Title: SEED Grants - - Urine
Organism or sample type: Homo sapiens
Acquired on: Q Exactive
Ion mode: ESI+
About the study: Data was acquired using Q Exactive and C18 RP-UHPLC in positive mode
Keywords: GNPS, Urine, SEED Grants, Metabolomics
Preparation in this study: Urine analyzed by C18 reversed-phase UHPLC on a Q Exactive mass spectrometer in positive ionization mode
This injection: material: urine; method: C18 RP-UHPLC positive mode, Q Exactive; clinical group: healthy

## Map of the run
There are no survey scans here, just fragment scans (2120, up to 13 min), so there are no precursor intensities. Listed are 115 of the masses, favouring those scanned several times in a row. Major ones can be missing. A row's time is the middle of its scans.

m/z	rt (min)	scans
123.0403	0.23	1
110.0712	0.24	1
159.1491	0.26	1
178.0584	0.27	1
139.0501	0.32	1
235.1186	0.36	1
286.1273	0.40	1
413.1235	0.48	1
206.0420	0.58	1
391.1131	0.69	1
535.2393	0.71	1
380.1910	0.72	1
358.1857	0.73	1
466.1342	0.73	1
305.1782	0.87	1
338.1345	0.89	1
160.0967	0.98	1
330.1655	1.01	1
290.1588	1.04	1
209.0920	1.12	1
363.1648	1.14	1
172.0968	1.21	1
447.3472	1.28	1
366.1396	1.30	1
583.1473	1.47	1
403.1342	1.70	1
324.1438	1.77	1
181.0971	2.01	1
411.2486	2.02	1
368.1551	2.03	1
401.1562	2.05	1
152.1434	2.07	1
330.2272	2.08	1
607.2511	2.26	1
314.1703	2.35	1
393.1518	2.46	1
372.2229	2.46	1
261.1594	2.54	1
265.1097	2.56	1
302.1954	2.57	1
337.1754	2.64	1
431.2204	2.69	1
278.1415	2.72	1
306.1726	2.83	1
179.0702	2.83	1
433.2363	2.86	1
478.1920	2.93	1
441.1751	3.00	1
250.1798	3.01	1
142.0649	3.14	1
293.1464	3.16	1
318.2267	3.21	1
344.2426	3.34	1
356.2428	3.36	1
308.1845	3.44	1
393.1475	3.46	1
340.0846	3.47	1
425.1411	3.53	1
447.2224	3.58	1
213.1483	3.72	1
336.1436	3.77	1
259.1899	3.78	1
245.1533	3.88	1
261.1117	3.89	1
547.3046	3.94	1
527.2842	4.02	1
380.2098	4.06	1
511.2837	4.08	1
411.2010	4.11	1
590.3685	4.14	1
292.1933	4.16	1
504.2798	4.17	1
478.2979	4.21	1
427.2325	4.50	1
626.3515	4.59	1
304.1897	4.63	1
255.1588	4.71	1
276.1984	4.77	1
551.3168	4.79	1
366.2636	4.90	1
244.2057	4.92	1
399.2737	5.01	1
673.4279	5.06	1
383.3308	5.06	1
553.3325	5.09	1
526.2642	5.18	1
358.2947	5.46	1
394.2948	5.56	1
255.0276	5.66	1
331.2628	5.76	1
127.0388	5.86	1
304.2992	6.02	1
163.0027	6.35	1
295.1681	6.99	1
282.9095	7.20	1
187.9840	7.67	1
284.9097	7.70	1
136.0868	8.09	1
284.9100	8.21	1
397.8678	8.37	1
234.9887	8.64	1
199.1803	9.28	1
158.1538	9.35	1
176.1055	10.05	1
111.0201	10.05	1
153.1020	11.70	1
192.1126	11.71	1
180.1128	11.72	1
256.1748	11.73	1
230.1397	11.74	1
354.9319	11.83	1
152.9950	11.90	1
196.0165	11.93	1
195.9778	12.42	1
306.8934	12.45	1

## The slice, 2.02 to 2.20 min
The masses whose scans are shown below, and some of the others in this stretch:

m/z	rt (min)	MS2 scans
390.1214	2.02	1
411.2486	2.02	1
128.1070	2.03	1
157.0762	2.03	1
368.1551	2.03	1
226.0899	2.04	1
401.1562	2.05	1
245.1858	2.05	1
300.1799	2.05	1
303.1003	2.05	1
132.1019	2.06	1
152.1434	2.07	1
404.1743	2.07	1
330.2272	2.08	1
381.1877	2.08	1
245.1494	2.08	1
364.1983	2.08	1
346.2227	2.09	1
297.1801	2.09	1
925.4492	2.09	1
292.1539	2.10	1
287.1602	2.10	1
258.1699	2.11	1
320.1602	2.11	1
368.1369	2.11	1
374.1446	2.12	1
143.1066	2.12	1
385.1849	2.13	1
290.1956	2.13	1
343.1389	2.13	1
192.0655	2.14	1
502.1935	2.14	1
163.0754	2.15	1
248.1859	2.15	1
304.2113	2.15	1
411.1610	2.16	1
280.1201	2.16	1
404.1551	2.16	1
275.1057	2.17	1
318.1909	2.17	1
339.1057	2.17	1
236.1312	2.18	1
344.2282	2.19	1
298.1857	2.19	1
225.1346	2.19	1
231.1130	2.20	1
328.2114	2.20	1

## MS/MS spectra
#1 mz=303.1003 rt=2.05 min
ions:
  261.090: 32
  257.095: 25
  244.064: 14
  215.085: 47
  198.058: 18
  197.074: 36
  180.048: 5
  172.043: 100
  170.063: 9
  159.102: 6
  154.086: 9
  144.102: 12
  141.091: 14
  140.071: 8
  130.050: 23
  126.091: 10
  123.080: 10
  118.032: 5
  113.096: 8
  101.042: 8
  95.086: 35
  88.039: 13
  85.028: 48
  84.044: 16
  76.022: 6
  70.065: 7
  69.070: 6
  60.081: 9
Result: Ion C12H19N2O5S+, likely [M+H]+ of C12H18N2O5S; structure open. Estimated probability 0.88.
Assigned peaks: 60.081: C3H10N+; 69.070: C5H9+; 70.065: C4H8N+; 76.022: C2H6NS+; 84.044: C4H6NO+; 85.028: C4H5O2+; 88.039: C3H6NO2+; 95.086: C7H11+; 101.042: C5H9S+; 113.096: C7H13O+ (C5H6N2O4S lost); 118.032: C4H8NOS+ (C8H11NO4 lost); 123.080: C8H11O+ (C4H8N2O4S lost); 126.091: C7H12NO+ (C5H7NO4S lost); 130.050: C5H8NO3+ (C7H11NO2S lost); 140.071: C7H10NO2+ (C5H9NO3S lost); 141.091: C8H13O2+ (C4H6N2O3S lost); 144.102: C7H14NO2+ (C5H5NO3S lost); 154.086: C8H12NO2+ (C4H7NO3S lost); 159.102: C8H15O3+ (C4H4N2O2S lost); 170.063: C8H12NOS+ (C4H7NO4 lost); 172.043: C7H10NO2S+ (C5H9NO3 lost); 180.048: C9H10NOS+ (C3H9NO4 lost); 197.074: C9H13N2OS+ (C3H6O4 lost); 198.058: C9H12NO2S+ (C3H7NO3 lost); 215.085: C9H15N2O2S+ (C3H4O3 lost); 244.064: C10H14NO4S+ (C2H5NO lost); 257.095: C11H17N2O3S+ (CH2O2 lost); 261.090: C10H17N2O4S+ (C2H2O lost)

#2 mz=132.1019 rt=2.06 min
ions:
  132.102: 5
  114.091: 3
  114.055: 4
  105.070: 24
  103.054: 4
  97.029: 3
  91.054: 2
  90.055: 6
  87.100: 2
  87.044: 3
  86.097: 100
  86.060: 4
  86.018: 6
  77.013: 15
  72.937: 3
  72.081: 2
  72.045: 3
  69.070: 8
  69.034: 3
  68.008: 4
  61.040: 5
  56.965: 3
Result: Ion C6H14NO2+, likely [M+H]+ of C6H13NO2; structure open. Estimated probability 0.95.
Chance of each structure for C6H13NO2 [M+H]+: Leucine, CC(C)CC(N)C(=O)O, p=0.15; Isoleucine, CCC(C)C(N)C(=O)O, p=0.04; Norleucine, CCCCC(N)C(=O)O, p=0.04; something else, p=0.77
Assigned peaks: 69.070: C5H9+ (CH5NO2 lost); 86.097: C5H12N+ (CH2O2 lost); 90.055: C3H8NO2+ (C3H6 lost); 132.102: C6H14NO2+ (precursor)

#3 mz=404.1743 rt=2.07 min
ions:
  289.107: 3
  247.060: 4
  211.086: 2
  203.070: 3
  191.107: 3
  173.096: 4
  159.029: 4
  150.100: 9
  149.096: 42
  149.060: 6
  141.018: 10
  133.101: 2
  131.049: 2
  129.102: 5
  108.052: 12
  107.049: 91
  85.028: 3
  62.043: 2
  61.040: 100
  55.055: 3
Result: By mass alone: 149.096 C10H13O+, 141.018 C6H5O4+, 129.102 C6H13N2O+, 107.049 C7H7O+. No formula scored well. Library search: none.

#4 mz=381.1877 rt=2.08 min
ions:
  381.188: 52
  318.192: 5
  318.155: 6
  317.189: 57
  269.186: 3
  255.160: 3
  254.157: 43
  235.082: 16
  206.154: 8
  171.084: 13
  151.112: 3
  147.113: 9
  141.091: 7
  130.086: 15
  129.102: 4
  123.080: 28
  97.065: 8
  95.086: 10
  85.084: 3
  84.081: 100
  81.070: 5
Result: By mass alone: 147.113 C6H15N2O2+, 141.091 C8H13O2+, 130.086 C6H12NO2+, 123.080 C8H11O+, 97.065 C6H9O+, 95.086 C7H11+, 84.081 C5H10N+, 81.070 C6H9+. Often a marker: 84.081 (lysine or pipecolate immonium); isomers are possible. Ranked ion formulas (unconfirmed): C16H33N2O4S2+ 0.16. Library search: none.

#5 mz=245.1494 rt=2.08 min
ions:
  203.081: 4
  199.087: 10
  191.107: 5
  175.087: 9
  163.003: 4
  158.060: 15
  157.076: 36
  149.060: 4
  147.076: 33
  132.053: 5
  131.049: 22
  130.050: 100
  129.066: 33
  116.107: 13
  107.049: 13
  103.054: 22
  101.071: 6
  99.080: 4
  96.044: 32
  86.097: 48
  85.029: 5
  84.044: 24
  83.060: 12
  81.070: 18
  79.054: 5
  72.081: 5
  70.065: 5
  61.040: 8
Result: Tentatively isocaproylglutamine, CC(C)CCC(=O)NC(CCC(N)=O)C(=O)O (C11H20N2O4, [M+H]+). Estimated probability 0.61. Likely class: Carboxylic acids and derivatives.
Chance of each structure for C11H20N2O4 [M+H]+: isocaproylglutamine, CC(C)CCC(=O)NC(CCC(N)=O)C(=O)O, p=0.61; hexanoylglutamine, CCCCCC(=O)NC(CCC(N)=O)C(=O)O, p=0.17; something else, p=0.22
Assigned peaks: 70.065: C4H8N+ (C7H13NO4 lost); 72.081: C4H10N+ (C7H11NO4 lost); 79.054: C6H7+ (C5H14N2O4 lost); 81.070: C6H9+ (C5H12N2O4 lost); 83.060: C4H7N2+ (C7H14O4 lost); 84.044: C4H6NO+ (C7H15NO3 lost); 85.029: C4H5O2+ (C7H16N2O2 lost); 86.097: C5H12N+ (C6H9NO4 lost); 96.044: C5H6NO+ (C6H15NO3 lost); 99.080: C6H11O+ (C5H10N2O3 lost); 101.071: C4H9N2O+ (C7H12O3 lost); 103.054: C8H7+; 107.049: C7H7O+; 116.107: C6H14NO+ (C5H7NO3 lost); 129.066: C5H9N2O2+ (C6H12O2 lost); 130.050: C5H8NO3+ (C6H13NO lost); 131.049: C9H7O+; 147.076: C5H11N2O3+ (C6H10O lost); 157.076: C10H9N2+; 175.087: C10H11N2O+

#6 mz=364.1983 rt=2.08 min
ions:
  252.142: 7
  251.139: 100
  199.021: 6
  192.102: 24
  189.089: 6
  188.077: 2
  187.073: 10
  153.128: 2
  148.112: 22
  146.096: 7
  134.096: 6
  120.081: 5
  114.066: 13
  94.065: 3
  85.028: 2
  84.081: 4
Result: By mass alone: 148.112 C10H14N+, 146.096 C10H12N+, 134.096 C9H12N+, 120.081 C8H10N+, 114.066 C4H8N3O+. No formula scored well. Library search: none.

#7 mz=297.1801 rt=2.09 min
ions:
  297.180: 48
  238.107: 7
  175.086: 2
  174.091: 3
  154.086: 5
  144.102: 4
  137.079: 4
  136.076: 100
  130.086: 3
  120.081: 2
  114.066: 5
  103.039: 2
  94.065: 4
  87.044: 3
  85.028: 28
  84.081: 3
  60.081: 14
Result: By mass alone: 136.076 C8H10NO+, 85.028 C4H5O2+, 60.081 C3H10N+. Often a marker: 136.076 (tyrosine immonium), 85.028 (the acylcarnitine marker); isomers are possible. Ranked ion formulas (unconfirmed): C15H25N2O4+ 0.46. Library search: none.

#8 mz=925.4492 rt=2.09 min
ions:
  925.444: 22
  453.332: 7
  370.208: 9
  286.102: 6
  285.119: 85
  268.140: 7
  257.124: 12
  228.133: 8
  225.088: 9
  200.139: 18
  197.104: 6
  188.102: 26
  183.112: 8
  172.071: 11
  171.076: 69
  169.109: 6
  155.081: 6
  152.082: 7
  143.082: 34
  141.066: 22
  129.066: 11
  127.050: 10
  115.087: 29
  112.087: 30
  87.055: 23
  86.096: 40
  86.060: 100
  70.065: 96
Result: By mass alone: 172.071 C6H10N3O3+, 171.076 C7H11N2O3+, 152.082 C7H10N3O+, 143.082 C6H11N2O2+, 141.066 C6H9N2O2+, 129.066 C5H9N2O2+, 127.050 C5H7N2O2+, 115.087 C5H11N2O+, 112.087 C5H10N3+, 87.055 C3H7N2O+, 86.096 C5H12N+, 86.060 C4H8NO+, 70.065 C4H8N+. Often a marker: 86.096 (leucine or isoleucine immonium), 70.065 (proline immonium); isomers are possible. No formula scored well. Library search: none.

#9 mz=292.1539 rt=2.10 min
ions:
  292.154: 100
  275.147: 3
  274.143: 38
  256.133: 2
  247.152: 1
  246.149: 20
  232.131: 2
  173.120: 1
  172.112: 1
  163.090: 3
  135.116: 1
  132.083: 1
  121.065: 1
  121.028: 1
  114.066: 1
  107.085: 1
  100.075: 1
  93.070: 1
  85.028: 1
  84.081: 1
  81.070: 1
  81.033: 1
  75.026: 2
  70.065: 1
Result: Ion C16H22NO4+, likely [M+H]+ of C16H21NO4; structure open. Estimated probability 0.83.
Chance of each structure for C16H21NO4 [M+H]+: O=C1CC2CC3C(=O)C4(O)N5CCCC13C4(C2)C(O)CC5, p=0.21; O=C1C=C2C(O)(CCCN3CCC4=CCC(O)CC423)CO1, p=0.04; something else, p=0.75
Assigned peaks: 246.149: C15H20NO2+ (CH2O2 lost); 256.133: C16H18NO2+ (2 H2O lost); 274.143: C16H20NO3+ (H2O lost); 292.154: C16H22NO4+ (precursor)

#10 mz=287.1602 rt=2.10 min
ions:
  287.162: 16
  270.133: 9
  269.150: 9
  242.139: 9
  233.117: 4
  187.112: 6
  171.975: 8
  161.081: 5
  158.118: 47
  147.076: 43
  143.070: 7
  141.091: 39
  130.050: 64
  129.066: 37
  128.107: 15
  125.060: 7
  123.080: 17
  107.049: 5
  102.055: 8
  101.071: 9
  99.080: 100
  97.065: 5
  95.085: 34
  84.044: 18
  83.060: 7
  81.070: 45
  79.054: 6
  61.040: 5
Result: Ion C13H23N2O5+, likely [M+H]+ of C13H22N2O5; structure open. Estimated probability 0.79.
Assigned peaks: 79.054: C6H7+; 81.070: C6H9+; 83.060: C4H7N2+; 84.044: C4H6NO+; 95.085: C7H11+ (C6H12N2O5 lost); 97.065: C6H9O+ (C7H14N2O4 lost); 99.080: C6H11O+ (C7H12N2O4 lost); 101.071: C4H9N2O+ (C9H14O4 lost); 102.055: C4H8NO2+ (C9H15NO3 lost); 107.049: C7H7O+ (C6H16N2O4 lost); 123.080: C8H11O+ (C5H12N2O4 lost); 125.060: C7H9O2+ (C6H14N2O3 lost); 128.107: C7H14NO+ (C6H9NO4 lost); 129.066: C5H9N2O2+ (C8H14O3 lost); 130.050: C5H8NO3+ (C8H15NO2 lost); 141.091: C8H13O2+ (C5H10N2O3 lost); 143.070: C7H11O3+ (C6H12N2O2 lost); 147.076: C5H11N2O3+ (C8H12O2 lost); 158.118: C8H16NO2+ (C5H7NO3 lost); 161.081: C7H13O4+ (C6H10N2O lost); 242.139: C12H20NO4+ (CH3NO lost); 269.150: C13H21N2O4+ (H2O lost); 270.133: C13H20NO5+ (NH3 lost); 287.162: C13H23N2O5+ (precursor)

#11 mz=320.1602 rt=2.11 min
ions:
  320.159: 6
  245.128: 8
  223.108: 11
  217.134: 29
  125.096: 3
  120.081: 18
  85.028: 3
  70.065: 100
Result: [M+H]+ of C16H21N3O4; probably Pro-Phe-Gly, O=C(O)CNC(=O)C(Cc1ccccc1)NC(=O)C1CCCN1 or a near isomer. Estimated probability 0.78.
Assigned peaks: 70.065: C4H8N+; 120.081: C8H10N+; 217.134: C13H17N2O+ (C3H5NO3 lost); 223.108: C11H15N2O3+ (C5H7NO lost); 245.128: C14H17N2O2+ (C2H5NO2 lost); 320.159: C16H22N3O4+ (precursor)

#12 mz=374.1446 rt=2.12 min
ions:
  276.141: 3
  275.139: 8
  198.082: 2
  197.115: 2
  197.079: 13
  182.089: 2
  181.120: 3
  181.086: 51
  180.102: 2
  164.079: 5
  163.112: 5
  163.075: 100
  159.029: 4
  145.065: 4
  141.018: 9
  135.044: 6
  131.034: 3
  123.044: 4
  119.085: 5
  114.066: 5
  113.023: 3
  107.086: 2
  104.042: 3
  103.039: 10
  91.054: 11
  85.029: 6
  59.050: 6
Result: Ion C16H24NO9+, likely [M+NH4]+ of C16H20O9; structure open. Estimated probability 0.97.
Assigned peaks: 59.050: C3H7O+; 85.029: C4H5O2+; 91.054: C7H7+; 103.039: C4H7O3+; 119.085: C9H11+; 135.044: C8H7O2+; 141.018: C6H5O4+; 159.029: C6H7O5+; 163.075: C10H11O2+; 163.112: C11H15O+; 181.086: C10H13O3+ (C6H11NO6 lost)

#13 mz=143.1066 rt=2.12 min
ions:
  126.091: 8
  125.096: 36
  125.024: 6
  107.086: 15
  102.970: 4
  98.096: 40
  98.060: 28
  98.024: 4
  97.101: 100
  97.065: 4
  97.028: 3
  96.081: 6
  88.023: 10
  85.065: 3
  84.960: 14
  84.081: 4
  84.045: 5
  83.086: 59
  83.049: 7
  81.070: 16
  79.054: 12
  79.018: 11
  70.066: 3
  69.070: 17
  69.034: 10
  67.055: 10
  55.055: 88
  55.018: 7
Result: Ion C8H15O2+, likely [M+H]+ of C8H14O2; structure open. Estimated probability 0.92.
Chance of each structure for C8H14O2 [M+H]+: CCCC1CCCC(=O)O1, p=0.13; gamma-Octanolactone, CCCCC1CCC(=O)O1, p=0.13; 6,6-dimethyloxepan-2-one, CC1(C)CCCC(=O)OC1, p=0.03; something else, p=0.71
Assigned peaks: 55.018: C3H3O+ (C5H12O lost); 55.055: C4H7+ (C4H8O2 lost); 67.055: C5H7+ (C3H8O2 lost); 69.034: C4H5O+ (C4H10O lost); 69.070: C5H9+ (C3H6O2 lost); 79.054: C6H7+; 81.070: C6H9+ (C2H6O2 lost); 83.049: C5H7O+ (C3H8O lost); 83.086: C6H11+ (C2H4O2 lost); 97.065: C6H9O+ (C2H6O lost); 97.101: C7H13+ (CH2O2 lost); 107.086: C8H11+ (2 H2O lost); 125.096: C8H13O+ (H2O lost)

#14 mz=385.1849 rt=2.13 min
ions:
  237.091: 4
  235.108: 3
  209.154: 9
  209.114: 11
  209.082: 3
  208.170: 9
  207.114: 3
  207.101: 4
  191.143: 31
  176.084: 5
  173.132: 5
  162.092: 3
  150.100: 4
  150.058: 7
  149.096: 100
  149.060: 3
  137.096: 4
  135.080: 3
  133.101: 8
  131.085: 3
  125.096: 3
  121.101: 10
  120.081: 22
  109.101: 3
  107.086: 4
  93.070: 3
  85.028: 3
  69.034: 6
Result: By mass alone: 173.132 C13H17+, 149.096 C10H13O+, 133.101 C10H13+, 121.101 C9H13+, 120.081 C8H10N+, 69.034 C4H5O+. Often a marker: 120.081 (phenylalanine immonium); isomers are possible. No formula scored well. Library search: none.

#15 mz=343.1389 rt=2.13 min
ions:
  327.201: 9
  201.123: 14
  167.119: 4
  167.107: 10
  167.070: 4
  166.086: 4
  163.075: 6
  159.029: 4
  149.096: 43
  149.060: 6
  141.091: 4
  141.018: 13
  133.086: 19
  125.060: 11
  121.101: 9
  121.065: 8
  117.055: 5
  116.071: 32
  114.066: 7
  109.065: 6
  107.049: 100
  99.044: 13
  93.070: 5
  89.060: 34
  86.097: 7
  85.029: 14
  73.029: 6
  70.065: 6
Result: Best ion formula, uncertain: C16H23O8+. Another ion of the same compound would help confirm this. Estimated probability 0.57.
Assigned peaks: 73.029: C3H5O2+; 85.029: C4H5O2+; 89.060: C4H9O2+; 93.070: C7H9+; 99.044: C5H7O2+; 107.049: C7H7O+; 109.065: C7H9O+; 117.055: C5H9O3+; 121.065: C8H9O+; 121.101: C9H13+; 125.060: C7H9O2+; 133.086: C6H13O3+; 141.018: C6H5O4+; 149.060: C9H9O2+ (C7H14O6 lost); 149.096: C10H13O+ (C6H10O7 lost); 159.029: C6H7O5+ (C10H16O3 lost); 163.075: C10H11O2+ (C6H12O6 lost); 167.070: C9H11O3+ (C7H12O5 lost); 167.107: C10H15O2+ (C6H8O6 lost)

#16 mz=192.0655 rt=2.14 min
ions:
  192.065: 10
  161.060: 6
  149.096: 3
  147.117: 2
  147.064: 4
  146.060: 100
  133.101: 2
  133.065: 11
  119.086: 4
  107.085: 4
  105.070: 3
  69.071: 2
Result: Ion C10H10NO3+, likely [M+H]+ of C10H9NO3; structure open. Estimated probability 0.89.
Assigned peaks: 133.065: C9H9O+ (CHNO2 lost); 146.060: C9H8NO+ (CH2O2 lost); 192.065: C10H10NO3+ (precursor)

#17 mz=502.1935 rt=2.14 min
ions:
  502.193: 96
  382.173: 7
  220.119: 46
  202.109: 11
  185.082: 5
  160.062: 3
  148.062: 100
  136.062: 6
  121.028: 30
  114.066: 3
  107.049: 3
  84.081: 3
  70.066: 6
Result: Best ion formula, uncertain: C23H28N5O8+. Estimated probability 0.51.
Assigned peaks: 70.066: C4H8N+; 121.028: C7H5O2+; 136.062: C5H6N5+; 148.062: C6H6N5+; 185.082: C10H9N4+; 202.109: C10H12N5+; 220.119: C10H14N5O+; 382.173: C16H24N5O6+ (C7H4O2 lost); 502.193: C23H28N5O8+ (precursor)

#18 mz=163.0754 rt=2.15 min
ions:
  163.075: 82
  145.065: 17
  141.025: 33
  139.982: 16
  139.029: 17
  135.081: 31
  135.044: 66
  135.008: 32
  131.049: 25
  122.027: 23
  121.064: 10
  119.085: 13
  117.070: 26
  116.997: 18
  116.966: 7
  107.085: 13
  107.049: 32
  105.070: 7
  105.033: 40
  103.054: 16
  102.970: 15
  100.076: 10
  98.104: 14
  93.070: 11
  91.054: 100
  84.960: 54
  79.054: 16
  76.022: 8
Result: Ion C10H11O2+, likely [M+H]+ of C10H10O2; structure open. Estimated probability 0.71.
Assigned peaks: 79.054: C6H7+ (C4H4O2 lost); 91.054: C7H7+ (C3H4O2 lost); 93.070: C7H9+ (C3H2O2 lost); 103.054: C8H7+ (C2H4O2 lost); 105.033: C7H5O+ (C3H6O lost); 105.070: C8H9+ (C2H2O2 lost); 107.049: C7H7O+ (C3H4O lost); 107.085: C8H11+ (C2O2 lost); 117.070: C9H9+ (CH2O2 lost); 119.085: C9H11+ (CO2 lost); 121.064: C8H9O+ (C2H2O lost); 131.049: C9H7O+ (CH4O lost); 135.044: C8H7O2+ (C2H4 lost); 135.081: C9H11O+ (CO lost); 145.065: C10H9O+ (H2O lost); 163.075: C10H11O2+ (precursor)

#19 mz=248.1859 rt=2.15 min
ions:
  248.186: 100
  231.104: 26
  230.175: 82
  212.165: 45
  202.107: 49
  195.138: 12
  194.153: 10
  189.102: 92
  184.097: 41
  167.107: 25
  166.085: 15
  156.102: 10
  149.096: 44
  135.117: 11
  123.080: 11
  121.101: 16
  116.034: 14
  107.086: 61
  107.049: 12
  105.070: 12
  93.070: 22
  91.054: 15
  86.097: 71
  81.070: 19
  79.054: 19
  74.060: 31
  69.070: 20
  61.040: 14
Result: Best ion formula, uncertain: C12H26NO4+. Estimated probability 0.63.
Assigned peaks: 69.070: C5H9+ (C7H17NO4 lost); 74.060: C3H8NO+ (C9H18O3 lost); 79.054: C6H7+; 81.070: C6H9+; 86.097: C5H12N+ (C7H14O4 lost); 91.054: C7H7+; 93.070: C7H9+; 105.070: C8H9+; 107.049: C7H7O+; 107.086: C8H11+; 116.034: C4H6NO3+; 121.101: C9H13+; 123.080: C8H11O+; 135.117: C10H15+; 149.096: C10H13O+; 167.107: C10H15O2+; 194.153: C12H20NO+ (3 H2O lost); 195.138: C12H19O2+ (2 H2O + NH3 lost); 212.165: C12H22NO2+ (2 H2O lost); 230.175: C12H24NO3+ (H2O lost); 248.186: C12H26NO4+ (precursor)

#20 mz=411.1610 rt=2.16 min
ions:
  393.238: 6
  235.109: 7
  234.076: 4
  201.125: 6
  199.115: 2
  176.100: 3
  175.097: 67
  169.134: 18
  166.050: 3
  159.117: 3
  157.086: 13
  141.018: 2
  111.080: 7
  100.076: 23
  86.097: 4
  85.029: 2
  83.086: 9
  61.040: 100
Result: By mass alone: 169.134 C9H17N2O+, 157.086 C8H13O3+, 111.080 C7H11O+, 100.076 C5H10NO+, 83.086 C6H11+. Ranked ion formulas (unconfirmed): C15H27N2O11+ 0.29. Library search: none.

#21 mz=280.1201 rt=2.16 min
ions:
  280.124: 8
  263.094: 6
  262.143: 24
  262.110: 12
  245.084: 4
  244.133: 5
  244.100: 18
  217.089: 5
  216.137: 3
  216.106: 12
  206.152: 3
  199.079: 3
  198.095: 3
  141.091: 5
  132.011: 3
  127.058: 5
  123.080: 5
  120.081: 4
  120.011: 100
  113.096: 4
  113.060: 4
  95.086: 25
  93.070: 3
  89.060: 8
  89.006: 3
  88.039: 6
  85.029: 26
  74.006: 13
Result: Ion C11H22NO5S+, likely [M+H]+ of C11H21NO5S; structure open. Estimated probability 0.89.
Chance of each structure for C11H21NO5S [M+H]+: CCCCCC(O)C(SCC(N)C(=O)O)C(=O)O (in silico), p=0.15; something else, p=0.85
Assigned peaks: 74.006: C2H4NS+; 85.029: C4H5O2+ (C7H17NO3S lost); 88.039: C3H6NO2+ (C8H16O3S lost); 89.060: C4H9O2+ (C7H13NO3S lost); 95.086: C7H11+ (C4H11NO5S lost); 113.096: C7H13O+ (C4H9NO4S lost); 120.011: C3H6NO2S+ (C8H16O3 lost); 123.080: C8H11O+; 127.058: C7H11S+ (C4H11NO5 lost); 141.091: C8H13O2+ (C3H9NO3S lost); 216.106: C10H18NO2S+ (CH2O2 + H2O lost); 217.089: C10H17O3S+ (CH5NO2 lost); 244.100: C11H18NO3S+ (2 H2O lost); 262.110: C11H20NO4S+ (H2O lost); 263.094: C11H19O5S+ (NH3 lost); 280.124: C11H22NO5S+ (precursor)

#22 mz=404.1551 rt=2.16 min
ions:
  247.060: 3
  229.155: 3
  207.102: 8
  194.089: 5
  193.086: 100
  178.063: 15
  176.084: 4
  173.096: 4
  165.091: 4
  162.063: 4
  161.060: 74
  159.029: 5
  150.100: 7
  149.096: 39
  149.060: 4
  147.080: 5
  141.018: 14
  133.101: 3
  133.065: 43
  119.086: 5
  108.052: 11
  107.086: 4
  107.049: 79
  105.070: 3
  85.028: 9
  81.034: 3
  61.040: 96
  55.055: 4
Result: Ion C17H26NO10+, likely [M+NH4]+ of C17H22O10; structure open. Estimated probability 0.97.
Assigned peaks: 85.028: C4H5O2+; 107.049: C7H7O+; 119.086: C9H11+; 133.065: C9H9O+; 141.018: C6H5O4+; 147.080: C10H11O+; 149.060: C9H9O2+; 149.096: C10H13O+; 159.029: C6H7O5+; 161.060: C10H9O2+; 165.091: C10H13O2+; 178.063: C10H10O3+•; 193.086: C11H13O3+; 207.102: C12H15O3+ (C5H11NO7 lost)

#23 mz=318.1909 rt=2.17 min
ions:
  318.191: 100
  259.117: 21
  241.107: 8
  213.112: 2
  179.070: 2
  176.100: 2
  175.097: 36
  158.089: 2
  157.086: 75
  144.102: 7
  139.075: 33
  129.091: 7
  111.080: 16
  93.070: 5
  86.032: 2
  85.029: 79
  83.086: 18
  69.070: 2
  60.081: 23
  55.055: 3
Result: A weak lead: CAR 8:1;O2, C15H27NO6, [M+H]+. Estimated probability 0.53.
Assigned peaks: 60.081: C3H10N+; 83.086: C6H11+; 85.029: C4H5O2+; 93.070: C7H9+; 111.080: C7H11O+; 129.091: C7H13O2+ (C8H15NO4 lost); 139.075: C8H11O2+ (C7H17NO4 lost); 144.102: C7H14NO2+ (C8H14O4 lost); 157.086: C8H13O3+ (C7H15NO3 lost); 175.097: C8H15O4+ (C7H13NO2 lost); 241.107: C12H17O5+; 259.117: C12H19O6+ (C3H9N lost); 318.191: C15H28NO6+ (precursor)

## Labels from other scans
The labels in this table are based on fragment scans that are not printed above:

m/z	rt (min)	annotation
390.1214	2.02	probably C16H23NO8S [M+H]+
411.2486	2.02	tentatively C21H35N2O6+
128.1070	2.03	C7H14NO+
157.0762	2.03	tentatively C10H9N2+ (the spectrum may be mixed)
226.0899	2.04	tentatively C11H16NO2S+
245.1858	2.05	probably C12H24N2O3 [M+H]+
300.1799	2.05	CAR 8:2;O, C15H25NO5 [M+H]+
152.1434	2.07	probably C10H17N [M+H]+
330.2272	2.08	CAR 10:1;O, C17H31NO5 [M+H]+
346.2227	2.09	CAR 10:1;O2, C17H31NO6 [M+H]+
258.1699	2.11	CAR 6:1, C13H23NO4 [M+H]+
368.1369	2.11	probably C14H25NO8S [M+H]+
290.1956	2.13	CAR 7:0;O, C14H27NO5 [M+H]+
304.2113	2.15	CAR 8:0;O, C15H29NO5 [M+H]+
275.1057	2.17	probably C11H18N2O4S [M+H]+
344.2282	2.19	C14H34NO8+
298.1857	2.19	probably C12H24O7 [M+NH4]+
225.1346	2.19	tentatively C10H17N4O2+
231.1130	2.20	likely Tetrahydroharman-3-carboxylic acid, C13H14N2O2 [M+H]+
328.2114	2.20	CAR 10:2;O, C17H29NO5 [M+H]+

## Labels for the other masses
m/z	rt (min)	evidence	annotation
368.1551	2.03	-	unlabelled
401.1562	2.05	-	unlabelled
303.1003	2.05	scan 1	probably C12H18N2O5S [M+H]+
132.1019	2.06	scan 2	probably C6H13NO2 [M+H]+
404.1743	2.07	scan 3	unlabelled
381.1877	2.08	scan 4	unlabelled
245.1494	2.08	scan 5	tentatively isocaproylglutamine, C11H20N2O4 [M+H]+
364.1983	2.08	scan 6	unlabelled
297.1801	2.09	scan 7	unlabelled
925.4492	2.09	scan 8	unlabelled
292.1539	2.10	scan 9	probably C16H21NO4 [M+H]+
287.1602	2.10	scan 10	probably C13H22N2O5 [M+H]+
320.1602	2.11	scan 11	likely Pro-Phe-Gly or an isomer, C16H21N3O4 [M+H]+
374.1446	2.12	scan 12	probably C16H20O9 [M+NH4]+
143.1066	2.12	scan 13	probably C8H14O2 [M+H]+
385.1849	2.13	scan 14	unlabelled
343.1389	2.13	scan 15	tentatively C16H23O8+
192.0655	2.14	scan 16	probably C10H9NO3 [M+H]+
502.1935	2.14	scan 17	tentatively C23H28N5O8+
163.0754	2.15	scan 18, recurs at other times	probably C10H10O2 [M+H]+ (perhaps background, or a peak's tail)
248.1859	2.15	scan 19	tentatively C12H26NO4+
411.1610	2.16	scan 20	unlabelled
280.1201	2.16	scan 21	probably C11H21NO5S [M+H]+
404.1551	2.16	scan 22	probably C17H22O10 [M+NH4]+
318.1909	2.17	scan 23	tentatively CAR 8:1;O2, C15H27NO6 [M+H]+
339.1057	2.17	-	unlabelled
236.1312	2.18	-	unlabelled